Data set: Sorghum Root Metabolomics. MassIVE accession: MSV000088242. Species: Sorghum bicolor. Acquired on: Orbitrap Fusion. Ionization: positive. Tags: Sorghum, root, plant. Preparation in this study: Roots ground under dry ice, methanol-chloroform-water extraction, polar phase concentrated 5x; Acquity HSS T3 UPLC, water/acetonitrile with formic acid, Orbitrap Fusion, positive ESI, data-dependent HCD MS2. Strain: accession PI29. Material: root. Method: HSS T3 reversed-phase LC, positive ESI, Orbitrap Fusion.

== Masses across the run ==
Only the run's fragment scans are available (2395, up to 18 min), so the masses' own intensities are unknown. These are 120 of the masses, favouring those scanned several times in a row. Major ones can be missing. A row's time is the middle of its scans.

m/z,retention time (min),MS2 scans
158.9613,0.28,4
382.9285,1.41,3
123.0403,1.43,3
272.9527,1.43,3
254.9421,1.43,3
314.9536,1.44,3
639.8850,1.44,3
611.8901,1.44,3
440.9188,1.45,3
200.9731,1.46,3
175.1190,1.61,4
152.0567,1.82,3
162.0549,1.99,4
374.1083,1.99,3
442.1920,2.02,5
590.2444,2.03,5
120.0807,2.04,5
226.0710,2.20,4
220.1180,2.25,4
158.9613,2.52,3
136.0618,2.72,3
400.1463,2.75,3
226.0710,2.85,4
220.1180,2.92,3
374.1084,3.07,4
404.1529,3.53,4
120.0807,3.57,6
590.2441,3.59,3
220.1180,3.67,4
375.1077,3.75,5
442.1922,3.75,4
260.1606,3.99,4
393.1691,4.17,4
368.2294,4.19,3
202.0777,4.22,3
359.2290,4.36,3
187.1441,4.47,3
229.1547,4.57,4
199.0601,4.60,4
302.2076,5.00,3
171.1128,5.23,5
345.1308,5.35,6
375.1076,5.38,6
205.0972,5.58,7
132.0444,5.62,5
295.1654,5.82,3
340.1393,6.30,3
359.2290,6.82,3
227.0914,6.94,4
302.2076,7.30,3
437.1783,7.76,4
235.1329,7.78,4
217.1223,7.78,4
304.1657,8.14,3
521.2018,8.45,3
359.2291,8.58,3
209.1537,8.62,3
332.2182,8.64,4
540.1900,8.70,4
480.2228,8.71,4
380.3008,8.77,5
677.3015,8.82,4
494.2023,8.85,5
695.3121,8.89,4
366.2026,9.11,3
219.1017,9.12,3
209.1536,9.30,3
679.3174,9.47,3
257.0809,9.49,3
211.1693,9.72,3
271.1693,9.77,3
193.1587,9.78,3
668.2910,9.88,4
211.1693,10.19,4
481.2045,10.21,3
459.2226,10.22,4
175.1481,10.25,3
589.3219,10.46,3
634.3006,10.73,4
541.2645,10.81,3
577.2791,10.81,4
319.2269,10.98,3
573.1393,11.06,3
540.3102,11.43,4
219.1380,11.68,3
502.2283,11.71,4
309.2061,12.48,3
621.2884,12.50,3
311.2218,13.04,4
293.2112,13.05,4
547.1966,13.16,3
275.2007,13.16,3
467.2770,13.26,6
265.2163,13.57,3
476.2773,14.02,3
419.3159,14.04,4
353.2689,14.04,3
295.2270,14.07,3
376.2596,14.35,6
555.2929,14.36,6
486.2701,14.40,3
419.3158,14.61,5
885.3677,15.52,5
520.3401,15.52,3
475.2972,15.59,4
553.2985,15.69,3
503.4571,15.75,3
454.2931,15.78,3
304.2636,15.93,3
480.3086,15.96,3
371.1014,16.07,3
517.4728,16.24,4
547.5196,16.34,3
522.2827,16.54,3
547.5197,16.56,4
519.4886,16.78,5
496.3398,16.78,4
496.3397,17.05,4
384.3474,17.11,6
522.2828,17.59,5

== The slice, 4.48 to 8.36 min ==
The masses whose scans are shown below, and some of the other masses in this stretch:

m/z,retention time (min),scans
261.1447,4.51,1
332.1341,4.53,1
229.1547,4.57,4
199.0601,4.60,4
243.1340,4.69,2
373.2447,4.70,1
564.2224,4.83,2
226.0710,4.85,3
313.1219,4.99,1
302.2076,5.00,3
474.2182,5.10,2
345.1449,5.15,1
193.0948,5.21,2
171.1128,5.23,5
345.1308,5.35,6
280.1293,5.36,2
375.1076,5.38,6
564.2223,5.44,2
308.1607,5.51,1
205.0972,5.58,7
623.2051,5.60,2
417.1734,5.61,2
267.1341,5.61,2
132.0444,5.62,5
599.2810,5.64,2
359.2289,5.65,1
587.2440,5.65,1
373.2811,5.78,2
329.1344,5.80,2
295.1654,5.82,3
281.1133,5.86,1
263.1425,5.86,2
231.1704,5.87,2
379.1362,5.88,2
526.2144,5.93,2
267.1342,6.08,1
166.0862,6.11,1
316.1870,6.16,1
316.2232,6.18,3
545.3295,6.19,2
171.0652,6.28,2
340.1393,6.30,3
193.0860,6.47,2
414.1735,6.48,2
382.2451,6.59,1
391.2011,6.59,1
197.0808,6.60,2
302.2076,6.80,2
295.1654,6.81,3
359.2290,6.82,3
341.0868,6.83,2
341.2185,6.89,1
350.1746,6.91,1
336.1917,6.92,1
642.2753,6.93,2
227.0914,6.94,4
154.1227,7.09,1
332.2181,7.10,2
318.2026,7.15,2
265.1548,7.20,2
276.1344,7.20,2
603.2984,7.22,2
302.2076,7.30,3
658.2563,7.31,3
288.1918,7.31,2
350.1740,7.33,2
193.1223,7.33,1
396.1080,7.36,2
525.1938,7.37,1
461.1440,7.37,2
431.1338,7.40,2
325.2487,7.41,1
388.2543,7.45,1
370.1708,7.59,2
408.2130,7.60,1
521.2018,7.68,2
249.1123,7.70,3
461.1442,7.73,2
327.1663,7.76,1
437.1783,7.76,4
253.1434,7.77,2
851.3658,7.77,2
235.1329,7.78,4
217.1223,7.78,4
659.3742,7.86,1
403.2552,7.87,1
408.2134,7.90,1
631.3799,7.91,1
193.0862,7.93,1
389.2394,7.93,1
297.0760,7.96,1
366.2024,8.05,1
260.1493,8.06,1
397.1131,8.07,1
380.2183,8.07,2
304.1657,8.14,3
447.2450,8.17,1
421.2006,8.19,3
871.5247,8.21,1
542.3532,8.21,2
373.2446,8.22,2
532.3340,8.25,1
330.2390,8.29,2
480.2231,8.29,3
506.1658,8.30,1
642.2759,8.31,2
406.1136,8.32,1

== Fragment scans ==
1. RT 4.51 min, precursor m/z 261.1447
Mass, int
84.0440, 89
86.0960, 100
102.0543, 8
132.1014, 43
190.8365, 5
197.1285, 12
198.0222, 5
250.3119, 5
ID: Ion C11H21N2O5+, likely [M+H]+ of C11H20N2O5; structure open. Estimated probability 0.98.
Structure candidates for C11H20N2O5 [M+H]+, most likely first:
Glu-Leu, CC(C)CC(NC(=O)C(N)CCC(=O)O)C(=O)O (0.50)
glutamylisoleucine, CCC(C)C(NC(=O)C(N)CCC(=O)O)C(=O)O (0.04)
not listed (0.46)
Peak formulas, by exact mass:
84.0440 C4H6NO+
86.0960 C5H12N+
102.0543 C4H8NO2+
132.1014 C6H14NO2+
197.1285 C10H17N2O2+

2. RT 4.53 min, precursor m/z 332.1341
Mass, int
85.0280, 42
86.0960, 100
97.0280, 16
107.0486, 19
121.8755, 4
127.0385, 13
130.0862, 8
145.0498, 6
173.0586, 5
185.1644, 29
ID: Composition C14H22NO8+; not identified further. A better scan would help confirm this. Estimated probability 0.97.
Peak formulas, by exact mass:
85.0280 C4H5O2+
97.0280 C5H5O2+
107.0486 C7H7O+
127.0385 C6H7O3+
145.0498 C6H9O4+
173.0586 C11H9O2+

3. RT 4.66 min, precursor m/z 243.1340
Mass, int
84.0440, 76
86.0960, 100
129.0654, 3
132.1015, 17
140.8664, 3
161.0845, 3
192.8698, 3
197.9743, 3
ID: Composition C11H19N2O4+; not identified further. Estimated probability 1.00. Class: Carboxylic acids and derivatives.
Peak formulas, by exact mass:
84.0440 C4H6NO+
86.0960 C5H12N+
132.1015 C6H14NO2+

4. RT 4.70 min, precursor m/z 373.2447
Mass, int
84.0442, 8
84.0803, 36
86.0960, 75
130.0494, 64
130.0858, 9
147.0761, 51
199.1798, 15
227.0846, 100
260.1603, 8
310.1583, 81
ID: Ion C17H33N4O5+, likely [M+H]+ of C17H32N4O5; structure open. Estimated probability 0.98.
Peak formulas, by exact mass:
84.0442 C4H6NO+
84.0803 C5H10N+
86.0960 C5H12N+
130.0494 C5H8NO3+
130.0858 C6H12NO2+
147.0761 C5H11N2O3+
199.1798 C11H23N2O+
260.1603 C11H22N3O4+

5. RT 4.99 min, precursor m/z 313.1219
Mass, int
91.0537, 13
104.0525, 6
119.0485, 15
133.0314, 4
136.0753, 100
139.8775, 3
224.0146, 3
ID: Likely Tyr-Met, CSCCC(NC(=O)C(N)Cc1ccc(O)cc1)C(=O)O or a close isomer (C14H20N2O4S, [M+H]+). Estimated probability 0.71. Class: Carboxylic acids and derivatives.
Peak formulas, by exact mass:
91.0537 C7H7+
104.0525 C4H10NS+
119.0485 C8H7O+
136.0753 C8H10NO+

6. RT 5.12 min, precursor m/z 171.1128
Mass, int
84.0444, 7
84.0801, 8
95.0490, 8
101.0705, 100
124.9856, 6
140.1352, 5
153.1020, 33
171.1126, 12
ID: Composition C8H15N2O2+; not identified further. Estimated probability 1.00.
Peak formulas, by exact mass:
84.0444 C4H6NO+
84.0801 C5H10N+
95.0490 C6H7O+
101.0705 C4H9N2O+
153.1020 C8H13N2O+
171.1126 C8H15N2O2+ (precursor)

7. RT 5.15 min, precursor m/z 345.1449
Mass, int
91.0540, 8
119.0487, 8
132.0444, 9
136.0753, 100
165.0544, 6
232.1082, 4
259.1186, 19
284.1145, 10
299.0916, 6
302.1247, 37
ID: [M+H]+ of C18H20N2O5; a weak lead is Tyr-Tyr, NC(Cc1ccc(O)cc1)C(=O)NC(Cc1ccc(O)cc1)C(=O)O or something close to it. Estimated probability 0.55. Class: Carboxylic acids and derivatives.
Peak formulas, by exact mass:
91.0540 C7H7+
119.0487 C8H7O+
132.0444 C8H6NO+
136.0753 C8H10NO+
165.0544 C9H9O3+
259.1186 C15H17NO3+•
284.1145 C16H16N2O3+•
302.1247 C16H18N2O4+•

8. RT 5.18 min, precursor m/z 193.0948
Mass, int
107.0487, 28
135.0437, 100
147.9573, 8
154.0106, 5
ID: Composition C8H14N2NaO2+; not identified further. This ion alone may not settle the call. Much of the strong signal is not assigned to this ion.

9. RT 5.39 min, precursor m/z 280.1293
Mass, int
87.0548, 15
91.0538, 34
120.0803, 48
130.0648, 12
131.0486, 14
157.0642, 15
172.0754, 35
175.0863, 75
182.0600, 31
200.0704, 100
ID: Level 3: C13H17N3O4 | [M+H]+ | asparaginyl-phenylalanine or isomer | NC(=O)CC(N)C(=O)NC(Cc1ccccc1)C(=O)O.
Peak formulas, by exact mass:
87.0548 C3H7N2O+
91.0538 C7H7+
120.0803 C8H10N+
130.0648 C9H8N+
131.0486 C9H7O+
157.0642 C11H9O+
172.0754 C11H10NO+
175.0863 C10H11N2O+
182.0600 C12H8NO+
200.0704 C12H10NO2+

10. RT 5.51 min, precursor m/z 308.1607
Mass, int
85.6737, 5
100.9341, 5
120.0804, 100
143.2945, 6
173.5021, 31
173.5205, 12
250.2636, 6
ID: Best ion formula, uncertain: C15H22N3O4+. Estimated probability 0.59.
Structure candidates for C15H21N3O4 [M+H]+, most likely first:
Phe-Ala-Ala, CC(NC(=O)C(C)NC(=O)C(N)Cc1ccccc1)C(=O)O (0.12)
H-Ala-Phe-Ala-OH, CC(N)C(=O)NC(Cc1ccccc1)C(=O)NC(C)C(=O)O (0.04)
not listed (0.84)
Peak formulas, by exact mass:
120.0804 C8H10N+

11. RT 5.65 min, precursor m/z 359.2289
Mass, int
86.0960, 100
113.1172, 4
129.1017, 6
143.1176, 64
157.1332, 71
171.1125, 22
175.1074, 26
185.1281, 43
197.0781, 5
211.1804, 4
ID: Ion C16H31N4O5+, likely [M+H]+ of C16H30N4O5; structure open. Estimated probability 1.00.
Peak formulas, by exact mass:
86.0960 C5H12N+
129.1017 C6H13N2O+
143.1176 C7H15N2O+
157.1332 C8H17N2O+
171.1125 C8H15N2O2+
175.1074 C7H15N2O3+
185.1281 C9H17N2O2+

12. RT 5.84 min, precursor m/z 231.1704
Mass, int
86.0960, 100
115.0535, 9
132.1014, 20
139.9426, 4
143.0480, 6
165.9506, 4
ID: Ion C11H23N2O3+, likely [M+H]+ of C11H22N2O3; structure open. Estimated probability 0.95.
Structure candidates for C11H22N2O3 [M+H]+, most likely first:
Leucylvaline, CC(C)CC(N)C(=O)NC(C(=O)O)C(C)C (0.17)
not listed (0.83)
Peak formulas, by exact mass:
86.0960 C5H12N+
115.0535 C9H7+
132.1014 C6H14NO2+

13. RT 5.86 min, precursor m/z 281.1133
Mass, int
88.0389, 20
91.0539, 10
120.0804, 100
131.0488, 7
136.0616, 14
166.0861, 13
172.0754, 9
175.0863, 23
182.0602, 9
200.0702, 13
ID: Asp-Phe, C13H16N2O5, [M+H]+, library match (level 2). SMILES NC(CC(=O)O)C(O)=NC(Cc1ccccc1)C(=O)O.
Peak formulas, by exact mass:
88.0389 C3H6NO2+
91.0539 C7H7+ benzyl/tropylium
120.0804 C8H10N+ phenylalanine immonium
131.0488 C9H7O+
166.0861 C9H12NO2+
172.0754 C11H10NO+
175.0863 C10H11N2O+
182.0602 C12H8NO+
200.0702 C12H10NO2+

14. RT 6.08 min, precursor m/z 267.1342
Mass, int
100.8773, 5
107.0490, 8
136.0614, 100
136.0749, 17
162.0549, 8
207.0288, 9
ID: By mass alone: 136.0749 C8H10NO+, 136.0614 C5H6N5+, 107.0490 C7H7O+. Often a marker: 136.0749 (tyrosine immonium), 136.0614 (protonated adenine); isomers are possible.

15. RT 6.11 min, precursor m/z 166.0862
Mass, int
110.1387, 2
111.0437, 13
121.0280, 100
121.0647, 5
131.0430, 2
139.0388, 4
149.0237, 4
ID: Composition C9H12NO2+; not identified further. Estimated probability 1.00.
Peak formulas, by exact mass:
111.0437 C6H7O2+
121.0280 C7H5O2+
121.0647 C8H9O+

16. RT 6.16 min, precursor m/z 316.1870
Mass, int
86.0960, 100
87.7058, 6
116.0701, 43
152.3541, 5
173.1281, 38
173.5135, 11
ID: [M+H]+ of C14H25N3O5; a weak lead is Ser-Leu-Pro, CC(C)CC(NC(=O)C(N)CO)C(=O)N1CCCC1C(=O)O or something close to it. Estimated probability 0.51.
Structure candidates for C14H25N3O5 [M+H]+, most likely first:
Ser-Leu-Pro, CC(C)CC(NC(=O)C(N)CO)C(=O)N1CCCC1C(=O)O (0.35)
Ser-Ile-Pro, CCC(C)C(NC(=O)C(N)CO)C(=O)N1CCCC1C(=O)O (0.24)
Leu-Ser-Pro, CC(C)CC(N)C(=O)NC(CO)C(=O)N1CCCC1C(=O)O (0.14)
Ile-Ser-Pro, CCC(C)C(N)C(=O)NC(CO)C(=O)N1CCCC1C(=O)O (0.05)
not listed (0.22)
Peak formulas, by exact mass:
86.0960 C5H12N+
116.0701 C5H10NO2+
173.1281 C8H17N2O2+

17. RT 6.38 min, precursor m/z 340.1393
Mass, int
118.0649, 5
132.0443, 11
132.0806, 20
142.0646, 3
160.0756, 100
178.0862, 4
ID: Composition C16H22NO7+; not identified further. Estimated probability 1.00.
Peak formulas, by exact mass:
118.0649 C8H8N+
132.0443 C8H6NO+
132.0806 C9H10N+
160.0756 C10H10NO+

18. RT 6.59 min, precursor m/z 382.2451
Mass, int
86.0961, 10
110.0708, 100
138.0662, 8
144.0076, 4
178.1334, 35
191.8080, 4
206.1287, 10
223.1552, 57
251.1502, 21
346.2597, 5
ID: Ion C18H32N5O4+, likely [M+H]+ of C18H31N5O4; structure open. Estimated probability 0.98.
Structure candidates for C18H31N5O4 [M+H]+, most likely first:
CC(C)CC(NC(=O)C(CC(C)C)NC(=O)C(N)Cc1cnc[nH]1)C(=O)O (0.16)
CCC(C)C(NC(=O)C(CC(C)C)NC(=O)C(N)Cc1cnc[nH]1)C(=O)O (0.08)
CCC(C)C(NC(=O)C(NC(=O)C(N)Cc1cnc[nH]1)C(C)CC)C(=O)O (0.08)
CCC(C)C(NC(=O)C(N)Cc1cnc[nH]1)C(=O)NC(CC(C)C)C(=O)O (0.06)
not listed (0.62)
Peak formulas, by exact mass:
86.0961 C5H12N+
110.0708 C5H8N3+
138.0662 C6H8N3O+
178.1334 C10H16N3+
206.1287 C11H16N3O+
223.1552 C11H19N4O+
251.1502 C12H19N4O2+

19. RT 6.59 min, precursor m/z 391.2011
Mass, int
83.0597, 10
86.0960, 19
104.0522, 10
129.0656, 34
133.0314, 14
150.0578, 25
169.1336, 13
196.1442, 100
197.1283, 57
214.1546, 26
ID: [M+H]+ of C16H30N4O5S; a weak lead is Gln-Leu-Met, CSCCC(NC(=O)C(CC(C)C)NC(=O)C(N)CCC(N)=O)C(=O)O or something close to it. Estimated probability 0.52. Class: Polypeptides.
Structure candidates for C16H30N4O5S [M+H]+, most likely first:
Gln-Leu-Met, CSCCC(NC(=O)C(CC(C)C)NC(=O)C(N)CCC(N)=O)C(=O)O (0.17)
Gln-Ile-Met, CCC(C)C(NC(=O)C(N)CCC(N)=O)C(=O)NC(CCSC)C(=O)O (0.14)
not listed (0.69)
Peak formulas, by exact mass:
83.0597 C4H7N2+
86.0960 C5H12N+
104.0522 C4H10NS+
129.0656 C5H9N2O2+
133.0314 C5H9O2S+
150.0578 C5H12NO2S+
169.1336 C9H17N2O+
196.1442 C10H18N3O+
197.1283 C10H17N2O2+
214.1546 C10H20N3O2+

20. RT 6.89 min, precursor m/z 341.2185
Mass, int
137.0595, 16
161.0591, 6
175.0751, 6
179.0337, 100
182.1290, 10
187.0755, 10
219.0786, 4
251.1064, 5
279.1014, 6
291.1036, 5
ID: Composition C16H29N4O4+; not identified further. This ion alone may not settle the call. Estimated probability 0.98.
Peak formulas, by exact mass:
137.0595 C8H9O2+
161.0591 C10H9O2+
175.0751 C11H11O2+
179.0337 C9H7O4+
182.1290 C9H16N3O+
187.0755 C12H11O2+

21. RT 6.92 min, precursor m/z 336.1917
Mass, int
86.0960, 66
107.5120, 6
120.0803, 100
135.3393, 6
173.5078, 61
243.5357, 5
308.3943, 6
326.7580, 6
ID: Ion C17H26N3O4+, likely [M+H]+ of C17H25N3O4; structure open. Estimated probability 0.71.
Structure candidates for C17H25N3O4 [M+H]+, most likely first:
Leu-Gly-Phe, CC(C)CC(N)C(=O)NCC(=O)NC(Cc1ccccc1)C(=O)O (0.26)
Gly-Leu-Phe, CC(C)CC(NC(=O)CN)C(=O)NC(Cc1ccccc1)C(=O)O (0.12)
Leu-Phe-Gly, CC(C)CC(N)C(=O)NC(Cc1ccccc1)C(=O)NCC(=O)O (0.06)
Phe-Gly-Leu, CC(C)CC(NC(=O)CNC(=O)C(N)Cc1ccccc1)C(=O)O (0.04)
Ile-Phe-Gly, CCC(C)C(N)C(=O)NC(Cc1ccccc1)C(=O)NCC(=O)O (0.04)
not listed (0.48)
Peak formulas, by exact mass:
86.0960 C5H12N+
120.0803 C8H10N+

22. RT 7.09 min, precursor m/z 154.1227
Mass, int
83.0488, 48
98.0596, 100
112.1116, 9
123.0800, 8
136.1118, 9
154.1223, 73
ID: Composition C9H16NO+; not identified further. Estimated probability 1.00.
Peak formulas, by exact mass:
83.0488 C5H7O+
98.0596 C5H8NO+
112.1116 C7H14N+
123.0800 C8H11O+
136.1118 C9H14N+
154.1223 C9H16NO+ (precursor)

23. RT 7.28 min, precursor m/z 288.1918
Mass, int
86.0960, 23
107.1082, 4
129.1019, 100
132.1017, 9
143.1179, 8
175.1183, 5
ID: Ion C13H26N3O4+, likely [M+H]+ of C13H25N3O4; structure open. Estimated probability 0.95.
Structure candidates for C13H25N3O4 [M+H]+, most likely first:
Gly-Val-Leu, CC(C)CC(NC(=O)C(NC(=O)CN)C(C)C)C(=O)O (0.32)
Gly-Val-Ile, CCC(C)C(NC(=O)C(NC(=O)CN)C(C)C)C(=O)O (0.07)
not listed (0.61)
Peak formulas, by exact mass:
86.0960 C5H12N+
129.1019 C6H13N2O+
132.1017 C6H14NO2+
143.1179 C7H15N2O+

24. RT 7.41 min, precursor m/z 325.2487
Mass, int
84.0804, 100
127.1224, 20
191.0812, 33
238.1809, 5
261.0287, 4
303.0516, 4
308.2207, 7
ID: Ion C18H33N2O3+, likely [M+H]+ of C18H32N2O3; structure open. Estimated probability 0.78.
Peak formulas, by exact mass:
84.0804 C5H10N+
127.1224 C7H15N2+
308.2207 C18H30NO3+

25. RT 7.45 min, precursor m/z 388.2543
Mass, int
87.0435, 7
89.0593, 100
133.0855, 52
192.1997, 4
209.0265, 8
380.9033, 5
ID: Best structure, with high confidence: Octaethylene glycol, OCCOCCOCCOCCOCCOCCOCCOCCO (C16H34O9, [M+NH4]+). Estimated probability 0.90.
Structure candidates for C16H34O9 [M+NH4]+, most likely first:
Octaethylene glycol, OCCOCCOCCOCCOCCOCCOCCOCCO (0.90)
not listed (0.10)
Peak formulas, by exact mass:
87.0435 C4H7O2+
89.0593 C4H9O2+ (*CCOCCO)
133.0855 C6H13O3+ (*CCOCCOCCO)

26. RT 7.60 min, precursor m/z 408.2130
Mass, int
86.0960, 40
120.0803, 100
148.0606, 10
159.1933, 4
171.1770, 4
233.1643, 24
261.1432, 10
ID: Ion C20H30N3O6+, likely [M+H]+ of C20H29N3O6; structure open. Estimated probability 0.97.
Structure candidates for C20H29N3O6 [M+H]+, most likely first:
Leu-Phe-Glu, CC(C)CC(N)C(=O)NC(Cc1ccccc1)C(=O)NC(CCC(=O)O)C(=O)O (0.28)
Ile-Phe-Glu, CCC(C)C(N)C(=O)NC(Cc1ccccc1)C(=O)NC(CCC(=O)O)C(=O)O (0.17)
not listed (0.55)
Peak formulas, by exact mass:
86.0960 C5H12N+
120.0803 C8H10N+
148.0606 C5H10NO4+
233.1643 C14H21N2O+
261.1432 C11H21N2O5+

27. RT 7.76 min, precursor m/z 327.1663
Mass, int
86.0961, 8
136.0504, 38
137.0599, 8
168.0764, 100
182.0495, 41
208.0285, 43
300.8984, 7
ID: By mass alone: 168.0764 C7H10N3O2+, 86.0961 C5H12N+.

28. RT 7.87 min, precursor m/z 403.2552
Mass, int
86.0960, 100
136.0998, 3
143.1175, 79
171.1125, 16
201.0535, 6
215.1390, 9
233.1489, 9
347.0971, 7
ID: Ion C18H35N4O6+, likely [M+H]+ of C18H34N4O6; structure open. Estimated probability 0.96.
Peak formulas, by exact mass:
86.0960 C5H12N+
143.1175 C7H15N2O+
171.1125 C8H15N2O2+
201.0535 C12H9O3+
215.1390 C10H19N2O3+
233.1489 C10H21N2O4+

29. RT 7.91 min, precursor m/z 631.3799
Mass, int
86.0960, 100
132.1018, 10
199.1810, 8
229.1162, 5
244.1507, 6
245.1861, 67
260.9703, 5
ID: By mass alone: 132.1018 C6H14NO2+, 86.0960 C5H12N+. Often a marker: 86.0960 (leucine or isoleucine immonium); isomers are possible.

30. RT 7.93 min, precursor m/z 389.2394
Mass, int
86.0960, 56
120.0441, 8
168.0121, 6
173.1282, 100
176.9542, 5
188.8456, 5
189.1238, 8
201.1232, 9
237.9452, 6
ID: Ion C17H33N4O6+, likely [M+H]+ of C17H32N4O6; structure open. Estimated probability 0.95.
Structure candidates for C17H32N4O6 [M+H]+, most likely first:
CC(C)CC(NC(=O)C(N)CO)C(=O)NC(CC(C)C)C(=O)NCC(=O)O (in silico) (0.12)
CCC(C)C(NC(=O)C(N)CO)C(=O)NC(CC(C)C)C(=O)NCC(=O)O (in silico) (0.03)
not listed (0.85)
Peak formulas, by exact mass:
86.0960 C5H12N+
120.0441 C7H6NO+
173.1282 C8H17N2O2+
189.1238 C8H17N2O3+
201.1232 C9H17N2O3+

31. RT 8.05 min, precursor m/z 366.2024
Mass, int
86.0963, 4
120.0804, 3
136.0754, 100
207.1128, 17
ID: [M+H]+ of C18H27N3O5; a weak lead is Ala-Tyr-Leu, CC(C)CC(NC(=O)C(Cc1ccc(O)cc1)NC(=O)C(C)N)C(=O)O or something close to it. Estimated probability 0.51.
Peak formulas, by exact mass:
136.0754 C8H10NO+
207.1128 C11H15N2O2+

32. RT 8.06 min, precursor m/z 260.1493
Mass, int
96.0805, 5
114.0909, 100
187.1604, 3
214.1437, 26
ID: Ion C12H22NO5+, likely [M+H]+ of C12H21NO5; structure open. Estimated probability 0.98.
Structure candidates for C12H21NO5 [M+H]+, most likely first:
6-(5-carboxypentylamino)-6-oxohexanoic acid, O=C(O)CCCCCNC(=O)CCCCC(=O)O (0.46)
6-(6-aminohexanoyloxy)-6-oxohexanoic acid, NCCCCCC(=O)OC(=O)CCCCC(=O)O (0.07)
not listed (0.47)
Peak formulas, by exact mass:
96.0805 C6H10N+
114.0909 C6H12NO+
214.1437 C11H20NO3+

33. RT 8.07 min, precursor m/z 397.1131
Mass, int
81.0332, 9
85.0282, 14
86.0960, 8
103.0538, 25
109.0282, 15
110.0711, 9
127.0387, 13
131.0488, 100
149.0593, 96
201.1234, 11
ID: Ion C18H21O10+, likely [M+H]+ of C18H20O10; structure open. Estimated probability 0.74.
Structure candidates for C18H20O10 [M+H]+, most likely first:
O=C(O)CC(=O)OCC1OC(OC(=O)C=Cc2ccccc2)C(O)C(O)C1O (in silico) (0.17)
not listed (0.83)
Peak formulas, by exact mass:
81.0332 C5H5O+
85.0282 C4H5O2+
103.0538 C8H7+
109.0282 C6H5O2+
127.0387 C6H7O3+
131.0488 C9H7O+
149.0593 C9H9O2+

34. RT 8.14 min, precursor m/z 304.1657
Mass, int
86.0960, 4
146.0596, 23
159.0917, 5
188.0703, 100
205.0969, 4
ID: Ion C16H22N3O3+, likely [M+H]+ of C16H21N3O3; structure open. Estimated probability 0.90.
Structure candidates for C16H21N3O3 [M+H]+, most likely first:
Val-trp, CC(C)C(N)C(=O)NC(Cc1c[nH]c2ccccc12)C(=O)O (0.27)
2-(2-aminopentanoylamino)-3-(1H-indol-3-yl)propanoic acid, CCCC(N)C(=O)NC(Cc1c[nH]c2ccccc12)C(=O)O (0.06)
not listed (0.67)
Peak formulas, by exact mass:
86.0960 C5H12N+
146.0596 C9H8NO+
159.0917 C10H11N2+
188.0703 C11H10NO2+
205.0969 C11H13N2O2+

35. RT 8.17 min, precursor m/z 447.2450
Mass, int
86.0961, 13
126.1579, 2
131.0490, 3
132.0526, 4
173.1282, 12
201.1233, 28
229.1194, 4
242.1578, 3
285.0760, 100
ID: By mass alone: 173.1282 C8H17N2O2+, 86.0961 C5H12N+.

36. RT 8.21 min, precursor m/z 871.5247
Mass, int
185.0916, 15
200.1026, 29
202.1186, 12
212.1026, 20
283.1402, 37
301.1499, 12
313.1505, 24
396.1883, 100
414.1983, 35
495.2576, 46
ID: No confident match or formula.

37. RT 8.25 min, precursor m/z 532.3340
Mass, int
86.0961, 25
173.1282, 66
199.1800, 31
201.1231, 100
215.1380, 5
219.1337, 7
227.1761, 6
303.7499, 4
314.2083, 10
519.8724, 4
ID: Ion C24H46N5O8+, likely [M+H]+ of C24H45N5O8; structure open. Estimated probability 0.97.
Peak formulas, by exact mass:
86.0961 C5H12N+
173.1282 C8H17N2O2+
199.1800 C11H23N2O+
201.1231 C9H17N2O3+
215.1380 C10H19N2O3+
219.1337 C9H19N2O4+

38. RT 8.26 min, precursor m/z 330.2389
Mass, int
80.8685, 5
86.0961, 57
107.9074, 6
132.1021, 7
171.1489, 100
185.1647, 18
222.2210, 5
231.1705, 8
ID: Ion C16H32N3O4+, likely [M+H]+ of C16H31N3O4; structure open. Estimated probability 0.95.
Structure candidates for C16H31N3O4 [M+H]+, most likely first:
Val-Val-Ile, CCC(C)C(NC(=O)C(NC(=O)C(N)C(C)C)C(C)C)C(=O)O (0.25)
Val-Val-Leu, CC(C)CC(NC(=O)C(NC(=O)C(N)C(C)C)C(C)C)C(=O)O (0.16)
not listed (0.59)
Peak formulas, by exact mass:
86.0961 C5H12N+
132.1021 C6H14NO2+
171.1489 C9H19N2O+
185.1647 C10H21N2O+
222.2210 C15H28N+
231.1705 C11H23N2O3+

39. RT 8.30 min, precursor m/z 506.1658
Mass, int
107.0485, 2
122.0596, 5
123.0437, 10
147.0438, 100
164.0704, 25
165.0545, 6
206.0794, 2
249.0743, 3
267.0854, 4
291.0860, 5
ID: Composition C24H28NO11+; not identified further. Estimated probability 0.99.
Peak formulas, by exact mass:
122.0596 C7H8NO+
123.0437 C7H7O2+
147.0438 C9H7O2+
164.0704 C9H10NO2+
165.0545 C9H9O3+
291.0860 C15H15O6+

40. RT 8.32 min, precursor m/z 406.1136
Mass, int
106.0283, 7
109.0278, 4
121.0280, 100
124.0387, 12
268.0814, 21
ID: Composition C19H20NO9+; not identified further. Estimated probability 0.99.
Peak formulas, by exact mass:
106.0283 C6H4NO+
121.0280 C7H5O2+
124.0387 C6H6NO2+
268.0814 C12H14NO6+

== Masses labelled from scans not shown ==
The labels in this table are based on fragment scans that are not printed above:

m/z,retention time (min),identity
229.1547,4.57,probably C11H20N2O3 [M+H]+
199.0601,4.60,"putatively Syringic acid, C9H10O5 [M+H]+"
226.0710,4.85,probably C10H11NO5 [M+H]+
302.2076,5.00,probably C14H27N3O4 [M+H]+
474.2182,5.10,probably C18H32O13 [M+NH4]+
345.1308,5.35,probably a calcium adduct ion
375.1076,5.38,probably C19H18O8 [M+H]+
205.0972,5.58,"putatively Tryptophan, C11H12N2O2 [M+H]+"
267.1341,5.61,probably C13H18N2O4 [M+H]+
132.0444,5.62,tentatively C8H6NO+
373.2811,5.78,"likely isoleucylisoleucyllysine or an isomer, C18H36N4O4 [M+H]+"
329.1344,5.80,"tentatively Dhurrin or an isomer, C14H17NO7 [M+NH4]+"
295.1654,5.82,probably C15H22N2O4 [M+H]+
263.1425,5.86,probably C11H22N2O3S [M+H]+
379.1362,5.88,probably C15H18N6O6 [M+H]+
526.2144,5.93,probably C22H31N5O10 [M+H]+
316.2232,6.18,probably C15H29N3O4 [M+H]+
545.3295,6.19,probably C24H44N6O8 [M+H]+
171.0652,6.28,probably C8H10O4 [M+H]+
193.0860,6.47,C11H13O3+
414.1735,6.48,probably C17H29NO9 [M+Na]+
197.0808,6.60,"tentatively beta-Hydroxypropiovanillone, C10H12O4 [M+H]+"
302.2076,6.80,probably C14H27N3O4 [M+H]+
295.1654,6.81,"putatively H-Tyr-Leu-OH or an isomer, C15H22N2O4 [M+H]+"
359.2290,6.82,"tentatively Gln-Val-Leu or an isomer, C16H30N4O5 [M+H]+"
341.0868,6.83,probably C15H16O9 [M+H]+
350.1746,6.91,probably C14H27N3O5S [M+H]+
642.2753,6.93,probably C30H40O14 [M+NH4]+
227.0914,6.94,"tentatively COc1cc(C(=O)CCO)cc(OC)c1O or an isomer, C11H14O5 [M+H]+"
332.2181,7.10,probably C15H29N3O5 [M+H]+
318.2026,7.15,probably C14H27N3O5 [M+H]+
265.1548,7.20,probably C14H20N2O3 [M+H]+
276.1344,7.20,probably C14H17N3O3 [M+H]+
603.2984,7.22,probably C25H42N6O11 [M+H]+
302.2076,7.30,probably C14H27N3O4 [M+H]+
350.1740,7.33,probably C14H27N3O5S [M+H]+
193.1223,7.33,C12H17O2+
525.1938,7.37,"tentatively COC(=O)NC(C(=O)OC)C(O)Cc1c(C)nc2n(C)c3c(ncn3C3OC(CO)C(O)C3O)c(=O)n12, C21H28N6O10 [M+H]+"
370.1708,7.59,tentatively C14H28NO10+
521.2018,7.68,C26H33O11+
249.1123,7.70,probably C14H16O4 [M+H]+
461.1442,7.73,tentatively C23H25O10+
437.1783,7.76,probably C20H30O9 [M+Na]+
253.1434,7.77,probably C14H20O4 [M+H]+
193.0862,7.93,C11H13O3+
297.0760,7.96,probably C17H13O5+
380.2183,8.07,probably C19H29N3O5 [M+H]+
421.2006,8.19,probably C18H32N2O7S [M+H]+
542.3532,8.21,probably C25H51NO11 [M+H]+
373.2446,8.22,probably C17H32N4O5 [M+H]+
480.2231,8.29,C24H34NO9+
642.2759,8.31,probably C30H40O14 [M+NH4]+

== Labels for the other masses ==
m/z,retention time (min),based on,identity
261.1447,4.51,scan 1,probably C11H20N2O5 [M+H]+
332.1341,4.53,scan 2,probably C14H22NO8+
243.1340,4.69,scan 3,C11H19N2O4+
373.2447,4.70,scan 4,probably C17H32N4O5 [M+H]+
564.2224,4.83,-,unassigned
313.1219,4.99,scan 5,"likely Tyr-Met or an isomer, C14H20N2O4S [M+H]+"
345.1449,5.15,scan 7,"tentatively Tyr-Tyr or an isomer, C18H20N2O5 [M+H]+"
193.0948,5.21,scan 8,probably C8H14N2NaO2+ (the spectrum may be mixed)
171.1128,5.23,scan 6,C8H15N2O2+
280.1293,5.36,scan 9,"tentatively asparaginyl-phenylalanine or an isomer, C13H17N3O4 [M+H]+"
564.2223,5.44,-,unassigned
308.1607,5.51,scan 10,tentatively C15H22N3O4+
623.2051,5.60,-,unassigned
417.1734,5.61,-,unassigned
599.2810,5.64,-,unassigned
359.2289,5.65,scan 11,probably C16H30N4O5 [M+H]+
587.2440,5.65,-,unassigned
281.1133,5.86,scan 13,"putatively Asp-Phe, C13H16N2O5 [M+H]+"
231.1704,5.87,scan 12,probably C11H22N2O3 [M+H]+
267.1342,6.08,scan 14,unassigned
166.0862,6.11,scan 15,C9H12NO2+
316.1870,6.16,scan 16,"tentatively Ser-Leu-Pro or an isomer, C14H25N3O5 [M+H]+"
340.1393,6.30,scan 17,C16H22NO7+
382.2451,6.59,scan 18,probably C18H31N5O4 [M+H]+
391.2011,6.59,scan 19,"tentatively Gln-Leu-Met or an isomer, C16H30N4O5S [M+H]+"
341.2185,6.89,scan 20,probably C16H29N4O4+
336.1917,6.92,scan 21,probably C17H25N3O4 [M+H]+
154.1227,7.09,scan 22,C9H16NO+
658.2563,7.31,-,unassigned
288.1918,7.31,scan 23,probably C13H25N3O4 [M+H]+
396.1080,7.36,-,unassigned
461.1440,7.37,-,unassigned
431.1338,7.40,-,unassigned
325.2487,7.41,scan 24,probably C18H32N2O3 [M+H]+
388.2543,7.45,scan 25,"Octaethylene glycol, C16H34O9 [M+NH4]+, usually a lab contaminant"
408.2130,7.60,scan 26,probably C20H29N3O6 [M+H]+
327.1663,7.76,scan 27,unassigned
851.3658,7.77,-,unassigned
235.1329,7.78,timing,probably [M+H-H2O]+ of the molecule that gives 253.1434 (C14H20O4)
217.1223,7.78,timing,probably [M+H-2H2O]+ of the molecule that gives 253.1434 (C14H20O4)
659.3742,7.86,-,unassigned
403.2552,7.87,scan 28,probably C18H34N4O6 [M+H]+
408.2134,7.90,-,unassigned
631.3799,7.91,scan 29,unassigned
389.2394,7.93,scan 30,probably C17H32N4O6 [M+H]+
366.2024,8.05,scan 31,"tentatively Ala-Tyr-Leu or an isomer, C18H27N3O5 [M+H]+"
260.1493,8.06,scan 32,probably C12H21NO5 [M+H]+
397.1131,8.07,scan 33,probably C18H20O10 [M+H]+
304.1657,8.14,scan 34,probably C16H21N3O3 [M+H]+
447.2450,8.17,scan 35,unassigned
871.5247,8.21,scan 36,unassigned
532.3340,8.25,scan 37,probably C24H45N5O8 [M+H]+
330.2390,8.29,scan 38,probably C16H31N3O4 [M+H]+
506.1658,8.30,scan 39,C24H28NO11+
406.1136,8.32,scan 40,C19H20NO9+

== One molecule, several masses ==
- At 7.77 min, 3 masses probably come from one molecule, C14H20O4: 253.1434 [M+H]+, 235.1329 [M+H-H2O]+ and 217.1223 [M+H-2H2O]+.